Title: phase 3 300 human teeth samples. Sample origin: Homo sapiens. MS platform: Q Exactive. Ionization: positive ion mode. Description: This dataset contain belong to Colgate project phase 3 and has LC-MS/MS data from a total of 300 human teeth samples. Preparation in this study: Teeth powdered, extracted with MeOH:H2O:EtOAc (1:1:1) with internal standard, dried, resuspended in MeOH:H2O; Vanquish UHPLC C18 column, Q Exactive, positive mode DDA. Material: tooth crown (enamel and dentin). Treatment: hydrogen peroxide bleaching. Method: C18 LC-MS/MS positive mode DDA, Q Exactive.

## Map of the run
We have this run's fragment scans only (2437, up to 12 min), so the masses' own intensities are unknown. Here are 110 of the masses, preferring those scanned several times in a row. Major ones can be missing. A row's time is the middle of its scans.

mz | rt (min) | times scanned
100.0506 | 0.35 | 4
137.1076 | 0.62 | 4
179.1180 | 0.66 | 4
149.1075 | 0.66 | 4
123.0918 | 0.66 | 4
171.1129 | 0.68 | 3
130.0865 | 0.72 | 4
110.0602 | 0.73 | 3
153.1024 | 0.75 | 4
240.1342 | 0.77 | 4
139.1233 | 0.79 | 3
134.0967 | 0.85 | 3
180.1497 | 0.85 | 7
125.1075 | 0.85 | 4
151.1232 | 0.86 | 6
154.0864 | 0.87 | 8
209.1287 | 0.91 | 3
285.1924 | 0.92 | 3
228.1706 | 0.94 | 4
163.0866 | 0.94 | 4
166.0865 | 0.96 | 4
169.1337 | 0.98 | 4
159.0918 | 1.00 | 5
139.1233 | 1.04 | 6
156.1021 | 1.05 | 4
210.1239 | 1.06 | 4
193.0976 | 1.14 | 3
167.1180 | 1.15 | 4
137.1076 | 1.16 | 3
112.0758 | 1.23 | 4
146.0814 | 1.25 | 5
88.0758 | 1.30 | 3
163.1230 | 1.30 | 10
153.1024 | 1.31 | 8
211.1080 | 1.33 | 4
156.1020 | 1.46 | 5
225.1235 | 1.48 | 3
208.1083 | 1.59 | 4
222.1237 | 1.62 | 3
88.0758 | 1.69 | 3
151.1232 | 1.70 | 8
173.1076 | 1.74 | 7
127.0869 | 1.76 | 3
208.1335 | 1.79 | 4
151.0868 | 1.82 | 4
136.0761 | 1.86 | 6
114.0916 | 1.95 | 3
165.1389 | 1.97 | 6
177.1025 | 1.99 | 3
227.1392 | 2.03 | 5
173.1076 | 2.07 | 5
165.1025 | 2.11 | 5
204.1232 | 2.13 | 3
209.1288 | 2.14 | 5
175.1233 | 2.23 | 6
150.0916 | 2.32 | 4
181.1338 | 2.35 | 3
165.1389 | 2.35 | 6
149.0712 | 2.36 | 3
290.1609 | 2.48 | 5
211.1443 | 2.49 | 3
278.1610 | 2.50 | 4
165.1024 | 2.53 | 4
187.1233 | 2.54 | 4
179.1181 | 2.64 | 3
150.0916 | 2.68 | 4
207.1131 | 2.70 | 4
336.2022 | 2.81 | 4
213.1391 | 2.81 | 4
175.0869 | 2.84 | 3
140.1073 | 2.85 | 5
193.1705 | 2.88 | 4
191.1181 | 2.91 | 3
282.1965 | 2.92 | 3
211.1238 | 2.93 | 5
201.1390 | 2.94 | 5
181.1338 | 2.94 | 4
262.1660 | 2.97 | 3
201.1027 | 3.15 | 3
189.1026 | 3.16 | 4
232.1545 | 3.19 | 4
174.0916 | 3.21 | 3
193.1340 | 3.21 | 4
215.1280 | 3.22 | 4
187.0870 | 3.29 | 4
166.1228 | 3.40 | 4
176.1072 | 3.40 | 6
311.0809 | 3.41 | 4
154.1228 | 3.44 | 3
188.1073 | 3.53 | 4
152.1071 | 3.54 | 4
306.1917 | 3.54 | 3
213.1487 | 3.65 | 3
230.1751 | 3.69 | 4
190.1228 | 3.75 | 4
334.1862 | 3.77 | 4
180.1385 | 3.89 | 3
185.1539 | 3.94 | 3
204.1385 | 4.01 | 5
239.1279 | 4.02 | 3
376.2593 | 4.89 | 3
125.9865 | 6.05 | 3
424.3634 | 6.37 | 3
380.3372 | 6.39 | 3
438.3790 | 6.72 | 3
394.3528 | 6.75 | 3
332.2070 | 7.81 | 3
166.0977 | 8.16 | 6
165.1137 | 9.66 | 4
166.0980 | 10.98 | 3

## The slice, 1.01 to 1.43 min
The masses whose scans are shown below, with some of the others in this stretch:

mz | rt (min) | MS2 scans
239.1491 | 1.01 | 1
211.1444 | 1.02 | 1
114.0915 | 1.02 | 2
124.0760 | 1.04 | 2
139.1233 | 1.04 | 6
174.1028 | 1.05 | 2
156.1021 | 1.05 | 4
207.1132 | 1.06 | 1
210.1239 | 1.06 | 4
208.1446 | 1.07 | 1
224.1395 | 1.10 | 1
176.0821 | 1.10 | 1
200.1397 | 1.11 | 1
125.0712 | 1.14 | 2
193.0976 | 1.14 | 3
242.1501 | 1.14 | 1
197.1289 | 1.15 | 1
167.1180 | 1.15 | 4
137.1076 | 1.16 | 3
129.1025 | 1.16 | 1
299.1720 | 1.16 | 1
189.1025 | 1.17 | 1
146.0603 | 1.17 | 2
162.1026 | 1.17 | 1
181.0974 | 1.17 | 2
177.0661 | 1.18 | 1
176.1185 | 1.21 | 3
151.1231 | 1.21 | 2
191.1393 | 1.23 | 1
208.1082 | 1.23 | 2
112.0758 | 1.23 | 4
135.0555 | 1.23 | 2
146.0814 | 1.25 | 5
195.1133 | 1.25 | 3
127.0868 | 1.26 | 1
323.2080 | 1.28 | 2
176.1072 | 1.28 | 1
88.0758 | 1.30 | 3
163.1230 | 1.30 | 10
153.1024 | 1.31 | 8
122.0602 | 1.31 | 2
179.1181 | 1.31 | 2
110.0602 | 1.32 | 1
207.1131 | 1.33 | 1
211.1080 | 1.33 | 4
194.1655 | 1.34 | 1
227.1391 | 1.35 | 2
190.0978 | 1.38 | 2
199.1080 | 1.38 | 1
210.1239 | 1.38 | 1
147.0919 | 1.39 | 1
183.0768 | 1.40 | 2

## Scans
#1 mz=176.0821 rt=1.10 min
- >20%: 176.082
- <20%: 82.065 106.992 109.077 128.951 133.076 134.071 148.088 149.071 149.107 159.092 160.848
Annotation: Ion formula probably C9H10N3O+. Confidence 0.61.
Ranked candidates for C9H9N3O [M+H]+: 2-imino-7-methylpyrido[1,2-a]pyrimidin-4-one, CC1=CN2C(=O)CC(=N)N=C2C=C1 0.05; 2-imino-8-methylpyrido[1,2-a]pyrimidin-4-one, CC1=CC2=NC(=N)CC(=O)N2C=C1 0.05; N=Cc1[nH]c(-c2ccc[nH]2)cc1O (in silico) 0.03; not listed 0.87
Fragment ions: 82.065 C5H8N+ loss of C4H2N2O; 109.077 C6H9N2+ loss of C3HNO; 133.076 C8H9N2+ loss of HNCO; 134.071 C7H8N3+ loss of C2H2O; 148.088 C8H10N3+ loss of CO; 149.071 C8H9N2O+ loss of HCN; 176.082 C9H10N3O+ precursor

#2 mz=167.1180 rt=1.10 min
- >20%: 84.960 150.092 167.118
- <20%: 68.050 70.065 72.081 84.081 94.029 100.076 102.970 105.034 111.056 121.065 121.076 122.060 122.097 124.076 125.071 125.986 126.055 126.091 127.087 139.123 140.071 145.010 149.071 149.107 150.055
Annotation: Ion C9H15N2O+, likely [M+H]+ of C9H14N2O; structure open.

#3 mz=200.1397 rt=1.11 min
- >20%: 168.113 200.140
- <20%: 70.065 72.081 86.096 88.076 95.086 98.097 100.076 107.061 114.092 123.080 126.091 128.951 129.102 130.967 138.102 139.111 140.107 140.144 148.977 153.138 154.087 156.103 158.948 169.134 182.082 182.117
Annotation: Ion formula probably C9H18N3O2+. Another ion of the same compound would help confirm this. Confidence 0.70.
Fragment ions: 70.065 C4H8N+; 72.081 C4H10N+; 86.096 C5H12N+; 88.076 C4H10NO+; 95.086 C7H11+; 98.097 C6H12N+; 100.076 C5H10NO+; 107.061 C6H7N2+; 114.092 C6H12NO+ loss of C3H6N2O; 123.080 C8H11O+ loss of CH7N3O; 126.091 C7H12NO+ loss of C2H6N2O; 129.102 C6H13N2O+ loss of C3H5NO; 138.102 C7H12N3+ loss of C2H6O2; 140.107 C8H14NO+ loss of CH4N2O; 154.087 C8H12NO2+ loss of CH6N2; 156.103 C8H14NO2+ loss of CH4N2; 168.113 C8H14N3O+ loss of CH4O; 200.140 C9H18N3O2+ precursor

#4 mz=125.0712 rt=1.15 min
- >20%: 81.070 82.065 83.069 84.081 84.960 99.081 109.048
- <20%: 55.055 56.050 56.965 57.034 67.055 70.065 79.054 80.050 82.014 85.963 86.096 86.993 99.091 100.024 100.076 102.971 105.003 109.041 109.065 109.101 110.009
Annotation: Ion formula C6H9N2O+; adduct and structure open. A better scan would help confirm this. Much of the strong signal is not assigned to this ion.

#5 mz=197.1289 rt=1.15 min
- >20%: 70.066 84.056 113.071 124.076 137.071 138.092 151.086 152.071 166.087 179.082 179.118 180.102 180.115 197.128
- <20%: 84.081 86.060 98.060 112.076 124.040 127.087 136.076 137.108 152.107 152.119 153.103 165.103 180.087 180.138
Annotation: Ion formula probably C10H17N2O2+. Confidence 0.80.
Fragment ions: 70.066 C4H8N+; 84.081 C5H10N+; 86.060 C4H8NO+; 98.060 C5H8NO+ loss of C5H9NO; 112.076 C6H10NO+ loss of C4H7NO; 113.071 C5H9N2O+ loss of C5H8O; 124.040 C6H6NO2+ loss of C4H11N; 124.076 C7H10NO+ loss of C3H7NO; 127.087 C6H11N2O+ loss of C4H6O; 136.076 C8H10NO+ loss of C2H7NO; 137.071 C7H9N2O+ loss of C3H8O; 137.108 C8H13N2+ loss of C2H4O2; 138.092 C8H12NO+ loss of C2H5NO; 151.086 C8H11N2O+ loss of C2H6O; 152.071 C8H10NO2+ loss of C2H7N; 152.107 C9H14NO+ loss of CH3NO; 153.103 C8H13N2O+ loss of C2H4O; 165.103 C9H13N2O+ loss of CH4O; 166.087 C9H12NO2+ loss of CH5N; 179.118 C10H15N2O+ loss of H2O; 180.102 C10H14NO2+ loss of NH3; 197.128 C10H17N2O2+ precursor

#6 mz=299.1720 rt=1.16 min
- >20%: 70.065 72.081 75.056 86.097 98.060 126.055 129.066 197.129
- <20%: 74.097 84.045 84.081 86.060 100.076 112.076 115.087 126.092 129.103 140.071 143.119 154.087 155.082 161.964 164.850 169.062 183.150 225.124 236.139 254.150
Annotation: Ion C13H23N4O4+, likely [M+H]+ of C13H22N4O4; structure open. Confidence 0.85.
Fragment ions: 70.065 C4H8N+; 72.081 C4H10N+; 74.097 C4H12N+; 75.056 C2H7N2O+; 84.045 C4H6NO+; 84.081 C5H10N+; 86.060 C4H8NO+; 86.097 C5H12N+; 98.060 C5H8NO+; 100.076 C5H10NO+; 112.076 C6H10NO+; 115.087 C5H11N2O+; 126.055 C6H8NO2+; 126.092 C7H12NO+; 129.066 C5H9N2O2+; 129.103 C6H13N2O+; 140.071 C7H10NO2+; 143.119 C7H15N2O+; 154.087 C8H12NO2+; 155.082 C7H11N2O2+; 169.062 C7H9N2O3+; 183.150 C10H19N2O+; 197.129 C10H17N2O2+; 225.124 C11H17N2O3+ loss of C2H6N2O; 236.139 C12H18N3O2+ loss of CH5NO2; 254.150 C12H20N3O3+ loss of CH3NO

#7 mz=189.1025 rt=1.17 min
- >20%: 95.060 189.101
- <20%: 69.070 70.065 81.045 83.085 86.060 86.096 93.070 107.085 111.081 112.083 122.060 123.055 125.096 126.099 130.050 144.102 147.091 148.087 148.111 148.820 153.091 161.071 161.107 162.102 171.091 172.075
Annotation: Ion formula C11H13N2O+; adduct and structure open. A better scan would help confirm this. Confidence 0.91.
Fragment ions: 69.070 C5H9+; 70.065 C4H8N+; 81.045 C4H5N2+; 86.060 C4H8NO+; 93.070 C7H9+ loss of C4H4N2O; 95.060 C5H7N2+ loss of C6H6O; 107.085 C8H11+ loss of C3H2N2O; 111.081 C7H11O+ loss of C4H2N2; 122.060 C7H8NO+ loss of C4H5N; 123.055 C6H7N2O+ loss of C5H6; 147.091 C9H11N2+ loss of C2H2O; 161.071 C9H9N2O+ loss of C2H4; 161.107 C10H13N2+ loss of CO; 171.091 C11H11N2+ loss of H2O; 172.075 C11H10NO+ loss of NH3; 189.101 C11H13N2O+ precursor

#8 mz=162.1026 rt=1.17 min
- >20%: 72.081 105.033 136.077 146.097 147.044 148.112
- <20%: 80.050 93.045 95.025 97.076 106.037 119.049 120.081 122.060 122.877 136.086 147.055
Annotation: Ion formula C9H12N3+; adduct and structure open. A better scan would help confirm this. Much of the strong signal is not assigned to this ion.

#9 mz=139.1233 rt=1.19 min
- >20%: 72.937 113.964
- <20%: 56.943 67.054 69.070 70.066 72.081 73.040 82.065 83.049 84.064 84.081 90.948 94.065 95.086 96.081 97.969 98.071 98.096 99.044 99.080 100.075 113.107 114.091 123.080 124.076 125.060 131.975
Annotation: Ion formula C8H15N2+; adduct and structure open. A better scan would help confirm this. Much of the strong signal is not assigned to this ion.

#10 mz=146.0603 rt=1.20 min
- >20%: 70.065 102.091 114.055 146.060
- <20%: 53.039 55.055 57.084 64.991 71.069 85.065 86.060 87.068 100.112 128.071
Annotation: Ion formula C9H8NO+; adduct and structure open. A better scan would help confirm this.

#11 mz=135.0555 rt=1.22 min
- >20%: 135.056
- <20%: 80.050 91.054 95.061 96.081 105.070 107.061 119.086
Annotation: Ion formula C7H7N2O+; adduct and structure open.

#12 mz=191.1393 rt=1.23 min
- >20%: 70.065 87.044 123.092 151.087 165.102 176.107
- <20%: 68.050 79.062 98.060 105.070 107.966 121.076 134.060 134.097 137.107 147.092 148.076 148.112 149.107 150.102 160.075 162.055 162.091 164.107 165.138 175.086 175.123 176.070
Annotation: Ion formula probably C8H19N2O3+. A better scan would help confirm this. Much of the strong signal is not assigned to this ion.

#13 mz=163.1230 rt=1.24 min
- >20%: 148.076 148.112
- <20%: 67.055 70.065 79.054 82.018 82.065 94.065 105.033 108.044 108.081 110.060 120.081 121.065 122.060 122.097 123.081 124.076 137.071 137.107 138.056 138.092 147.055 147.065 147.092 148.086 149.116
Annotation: Ion formula C10H15N2+; adduct and structure open.

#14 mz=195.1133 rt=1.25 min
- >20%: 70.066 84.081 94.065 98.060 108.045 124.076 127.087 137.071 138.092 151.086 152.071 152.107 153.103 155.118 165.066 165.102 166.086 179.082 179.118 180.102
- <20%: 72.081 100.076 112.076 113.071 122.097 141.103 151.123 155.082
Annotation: Ion C10H15N2O2+, likely [M+H]+ of C10H14N2O2; structure open. A better scan would help confirm this. Confidence 0.77.
Ranked candidates for C10H14N2O2 [M+H]+: Laccarin, CC(O)=C1C(O)=NC2C1=NCCC2C 0.08; O=C1C2CCCN2C(=O)C2CCCN12 0.07; not listed 0.85
Fragment ions: 70.066 C4H8N+; 72.081 C4H10N+; 84.081 C5H10N+; 94.065 C6H8N+; 98.060 C5H8NO+ loss of C5H7NO; 100.076 C5H10NO+ loss of C5H5NO; 108.045 C6H6NO+ loss of C4H9NO; 112.076 C6H10NO+ loss of C4H5NO; 113.071 C5H9N2O+ loss of C5H6O; 122.097 C8H12N+ loss of C2H3NO2; 124.076 C7H10NO+ loss of C3H5NO; 127.087 C6H11N2O+ loss of C4H4O; 137.071 C7H9N2O+ loss of C3H6O; 138.092 C8H12NO+ loss of C2H3NO; 141.103 C7H13N2O+ loss of C3H2O; 151.086 C8H11N2O+ loss of C2H4O; 151.123 C9H15N2+ loss of CO2; 152.071 C8H10NO2+ loss of C2H5N; 152.107 C9H14NO+ loss of HNCO; 153.103 C8H13N2O+ loss of C2H2O; 155.082 C7H11N2O2+ loss of C3H4; 165.066 C8H9N2O2+ loss of C2H6; 165.102 C9H13N2O+ loss of CH2O; 166.086 C9H12NO2+ loss of CH3N; 179.082 C9H11N2O2+ loss of CH4

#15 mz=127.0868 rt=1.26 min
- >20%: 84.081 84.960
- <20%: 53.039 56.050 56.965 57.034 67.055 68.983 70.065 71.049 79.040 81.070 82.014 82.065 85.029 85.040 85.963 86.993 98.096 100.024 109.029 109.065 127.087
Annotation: Ion C6H11N2O+, likely [M+H]+ of C6H10N2O; structure open. Confidence 0.82.
Fragment ions: 56.050 C3H6N+ loss of C3H5NO; 71.049 C4H7O+ loss of C2H4N2; 84.081 C5H10N+ loss of HNCO; 85.040 C3H5N2O+ loss of C3H6; 127.087 C6H11N2O+ precursor

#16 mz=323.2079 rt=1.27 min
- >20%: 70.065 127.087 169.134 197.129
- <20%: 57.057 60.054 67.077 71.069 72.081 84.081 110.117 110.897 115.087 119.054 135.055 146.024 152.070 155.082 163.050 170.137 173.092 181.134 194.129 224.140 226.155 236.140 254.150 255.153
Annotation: Ion C16H27N4O3+, likely [M+H]+ of C16H26N4O3; structure open. Confidence 0.85.
Fragment ions: 70.065 C4H8N+; 72.081 C4H10N+; 115.087 C5H11N2O+; 127.087 C6H11N2O+; 163.050 C8H7N2O2+; 169.134 C9H17N2O+; 173.092 C7H13N2O3+; 197.129 C10H17N2O2+; 236.140 C12H18N3O2+ loss of C4H9NO; 254.150 C12H20N3O3+ loss of C4H7N

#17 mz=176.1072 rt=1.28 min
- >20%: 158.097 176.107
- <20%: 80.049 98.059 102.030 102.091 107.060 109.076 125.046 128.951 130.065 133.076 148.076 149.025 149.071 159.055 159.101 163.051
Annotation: Ion C11H14NO+, likely [M+H]+ of C11H13NO; structure open. Confidence 0.73.
Fragment ions: 130.065 C9H8N+ loss of C2H6O; 158.097 C11H12N+ loss of H2O; 176.107 C11H14NO+ precursor

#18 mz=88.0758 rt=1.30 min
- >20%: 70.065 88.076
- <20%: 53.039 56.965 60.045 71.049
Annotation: Ion C4H10NO+, likely [M+H]+ of C4H9NO; structure open. A better scan would help confirm this. Confidence 0.89.
Ranked candidates for C4H9NO [M+H]+: 3-iminobutan-2-ol, CC(=N)C(C)O 0.12; 4-iminobutan-2-ol, CC(O)CC=N 0.07; 4-iminobutan-1-ol, N=CCCCO 0.05; not listed 0.76
Fragment ions: 53.039 C4H5+ loss of H2O + NH3; 70.065 C4H8N+ loss of H2O; 71.049 C4H7O+ loss of NH3; 88.076 C4H10NO+ precursor

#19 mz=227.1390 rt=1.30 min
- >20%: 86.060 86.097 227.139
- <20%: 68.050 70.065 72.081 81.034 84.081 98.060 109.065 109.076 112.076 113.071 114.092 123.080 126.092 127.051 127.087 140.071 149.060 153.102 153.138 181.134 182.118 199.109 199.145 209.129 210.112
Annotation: Tentatively cyclo(L-Leu-L-4-Hyp), CC(C)CC1NC(=O)C2CC(O)CN2C1=O or a related isomer (C11H18N2O3, [M+H]+). Confidence 0.57. Likely class: Carboxylic acids and derivatives.
Ranked candidates for C11H18N2O3 [M+H]+: cyclo(L-Leu-L-4-Hyp), CC(C)CC1NC(=O)C2CC(O)CN2C1=O 0.19; CC(C)CC1NC(=O)C2C(O)CCN2C1=O 0.09; CCC(C)C1NC(=O)C2CC(O)CN2C1=O 0.04; not listed 0.68
Fragment ions: 68.050 C4H6N+; 70.065 C4H8N+; 72.081 C4H10N+; 81.034 C5H5O+; 84.081 C5H10N+; 86.060 C4H8NO+; 86.097 C5H12N+; 98.060 C5H8NO+; 109.065 C7H9O+; 109.076 C6H9N2+; 112.076 C6H10NO+; 113.071 C5H9N2O+; 114.092 C6H12NO+; 123.080 C8H11O+; 126.092 C7H12NO+; 127.051 C5H7N2O2+; 127.087 C6H11N2O+; 140.071 C7H10NO2+ loss of C4H9NO; 149.060 C9H9O2+; 153.102 C8H13N2O+ loss of C3H6O2; 153.138 C9H17N2+ loss of C2H2O3; 181.134 C10H17N2O+ loss of CH2O2; 182.118 C10H16NO2+ loss of CH3NO; 199.109 C9H15N2O3+ loss of C2H4; 199.145 C10H19N2O2+ loss of CO; 209.129 C11H17N2O2+ loss of H2O; 210.112 C11H16NO3+ loss of NH3; 227.139 C11H19N2O3+ precursor

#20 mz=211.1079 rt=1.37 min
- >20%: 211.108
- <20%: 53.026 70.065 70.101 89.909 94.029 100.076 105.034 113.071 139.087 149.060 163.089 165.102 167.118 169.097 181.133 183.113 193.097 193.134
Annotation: Ion C10H15N2O3+, likely [M+H]+ of C10H14N2O3; structure open. Confidence 0.76.
Ranked candidates for C10H14N2O3 [M+H]+: Cyclic-Pro-hyp, O=C1C2CC(O)CN2C(=O)C2CCCN12 0.04; 3-methyl-2-(1H-pyrrole-2-carbonylamino)butanoic acid, CC(C)C(NC(=O)c1ccc[nH]1)C(=O)O 0.04; Pelopurin A, O=C1C2CCCN2C(=O)C2(O)CCCN12 0.03; not listed 0.89
Fragment ions: 70.065 C4H8N+; 94.029 C5H4NO+; 100.076 C5H10NO+; 105.034 C7H5O+; 113.071 C5H9N2O+ loss of C5H6O2; 139.087 C7H11N2O+ loss of C3H4O2; 149.060 C9H9O2+ loss of CH6N2O; 165.102 C9H13N2O+ loss of CH2O2; 167.118 C9H15N2O+ loss of CO2; 169.097 C8H13N2O2+ loss of C2H2O; 183.113 C9H15N2O2+ loss of CO; 193.097 C10H13N2O2+ loss of H2O; 211.108 C10H15N2O3+ precursor

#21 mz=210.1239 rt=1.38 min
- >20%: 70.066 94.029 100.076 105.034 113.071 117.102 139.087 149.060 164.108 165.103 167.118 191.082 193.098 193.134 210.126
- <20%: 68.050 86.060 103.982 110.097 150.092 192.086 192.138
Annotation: Ion formula C10H16N3O2+; adduct and structure open. Confidence 0.98.
Fragment ions: 68.050 C4H6N+; 70.066 C4H8N+; 86.060 C4H8NO+; 94.029 C5H4NO+; 100.076 C5H10NO+; 105.034 C7H5O+; 110.097 C7H12N+; 113.071 C5H9N2O+ loss of C5H7NO; 117.102 C5H13N2O+ loss of C5H3NO; 139.087 C7H11N2O+ loss of C3H5NO; 149.060 C9H9O2+ loss of CH7N3; 150.092 C9H12NO+ loss of CH4N2O; 165.103 C9H13N2O+ loss of CH3NO; 167.118 C9H15N2O+ loss of HNCO; 193.098 C10H13N2O2+ loss of NH3; 210.126 C10H16N3O2+ precursor

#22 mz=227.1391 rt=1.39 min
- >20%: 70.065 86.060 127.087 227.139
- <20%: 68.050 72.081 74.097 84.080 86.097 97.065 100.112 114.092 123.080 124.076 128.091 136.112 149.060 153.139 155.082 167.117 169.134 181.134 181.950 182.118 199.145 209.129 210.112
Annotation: Ion C11H19N2O3+, likely [M+H]+ of C11H18N2O3; structure open. Confidence 0.91. Likely class: Carboxylic acids and derivatives.
Fragment ions: 68.050 C4H6N+; 70.065 C4H8N+; 72.081 C4H10N+; 74.097 C4H12N+; 84.080 C5H10N+; 86.060 C4H8NO+; 86.097 C5H12N+; 97.065 C6H9O+; 100.112 C6H14N+; 114.092 C6H12NO+; 123.080 C8H11O+; 124.076 C7H10NO+; 127.087 C6H11N2O+; 136.112 C9H14N+ loss of C2H5NO3; 149.060 C9H9O2+; 153.139 C9H17N2+ loss of C2H2O3; 155.082 C7H11N2O2+ loss of C4H8O; 169.134 C9H17N2O+ loss of C2H2O2; 181.134 C10H17N2O+ loss of CH2O2; 182.118 C10H16NO2+ loss of CH3NO; 199.145 C10H19N2O2+ loss of CO; 209.129 C11H17N2O2+ loss of H2O; 210.112 C11H16NO3+ loss of NH3; 227.139 C11H19N2O3+ precursor

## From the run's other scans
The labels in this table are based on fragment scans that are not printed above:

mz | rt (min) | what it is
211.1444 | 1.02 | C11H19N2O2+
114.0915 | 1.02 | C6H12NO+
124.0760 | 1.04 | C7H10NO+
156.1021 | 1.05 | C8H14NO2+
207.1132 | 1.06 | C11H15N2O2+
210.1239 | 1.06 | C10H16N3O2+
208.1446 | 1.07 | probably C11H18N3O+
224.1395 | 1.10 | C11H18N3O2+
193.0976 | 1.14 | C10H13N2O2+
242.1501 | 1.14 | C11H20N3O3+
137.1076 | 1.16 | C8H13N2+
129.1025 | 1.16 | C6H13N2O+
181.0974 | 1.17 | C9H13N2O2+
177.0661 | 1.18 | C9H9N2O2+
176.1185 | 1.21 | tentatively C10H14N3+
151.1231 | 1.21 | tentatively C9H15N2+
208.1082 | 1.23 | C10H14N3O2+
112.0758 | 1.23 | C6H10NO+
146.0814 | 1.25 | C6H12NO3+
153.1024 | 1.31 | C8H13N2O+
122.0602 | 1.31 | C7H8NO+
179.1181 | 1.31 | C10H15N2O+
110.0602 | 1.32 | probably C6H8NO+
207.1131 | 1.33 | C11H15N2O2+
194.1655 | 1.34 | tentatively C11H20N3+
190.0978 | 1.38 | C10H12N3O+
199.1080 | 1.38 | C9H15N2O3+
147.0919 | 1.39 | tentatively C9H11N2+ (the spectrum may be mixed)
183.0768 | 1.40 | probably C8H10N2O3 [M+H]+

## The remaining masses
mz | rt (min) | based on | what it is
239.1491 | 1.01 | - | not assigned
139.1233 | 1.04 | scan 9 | probably C8H15N2+ (the spectrum may be mixed)
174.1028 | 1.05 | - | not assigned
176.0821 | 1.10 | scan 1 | tentatively C9H10N3O+
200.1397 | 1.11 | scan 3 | tentatively C9H18N3O2+
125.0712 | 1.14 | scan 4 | probably C6H9N2O+ (the spectrum may be mixed)
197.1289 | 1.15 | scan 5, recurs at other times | tentatively C10H17N2O2+ (perhaps background, or a peak's tail)
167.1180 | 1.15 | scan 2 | probably C9H14N2O [M+H]+
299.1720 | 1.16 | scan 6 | probably C13H22N4O4 [M+H]+
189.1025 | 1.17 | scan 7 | probably C11H13N2O+
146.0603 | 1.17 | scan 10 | probably C9H8NO+
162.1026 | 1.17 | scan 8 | probably C9H12N3+ (the spectrum may be mixed)
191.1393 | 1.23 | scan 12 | tentatively C8H19N2O3+ (the spectrum may be mixed)
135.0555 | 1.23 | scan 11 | probably C7H7N2O+
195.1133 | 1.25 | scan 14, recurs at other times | probably C10H14N2O2 [M+H]+ (perhaps background, or a peak's tail)
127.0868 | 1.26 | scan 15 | probably C6H10N2O [M+H]+
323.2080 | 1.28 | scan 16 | probably C16H26N4O3 [M+H]+
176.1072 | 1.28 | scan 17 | probably C11H13NO [M+H]+
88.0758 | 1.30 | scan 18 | probably C4H9NO [M+H]+
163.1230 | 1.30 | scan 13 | probably C10H15N2+
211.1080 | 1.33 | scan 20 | probably C10H14N2O3 [M+H]+
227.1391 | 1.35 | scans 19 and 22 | tentatively cyclo(L-Leu-L-4-Hyp) or an isomer, C11H18N2O3 [M+H]+
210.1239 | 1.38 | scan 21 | C10H16N3O2+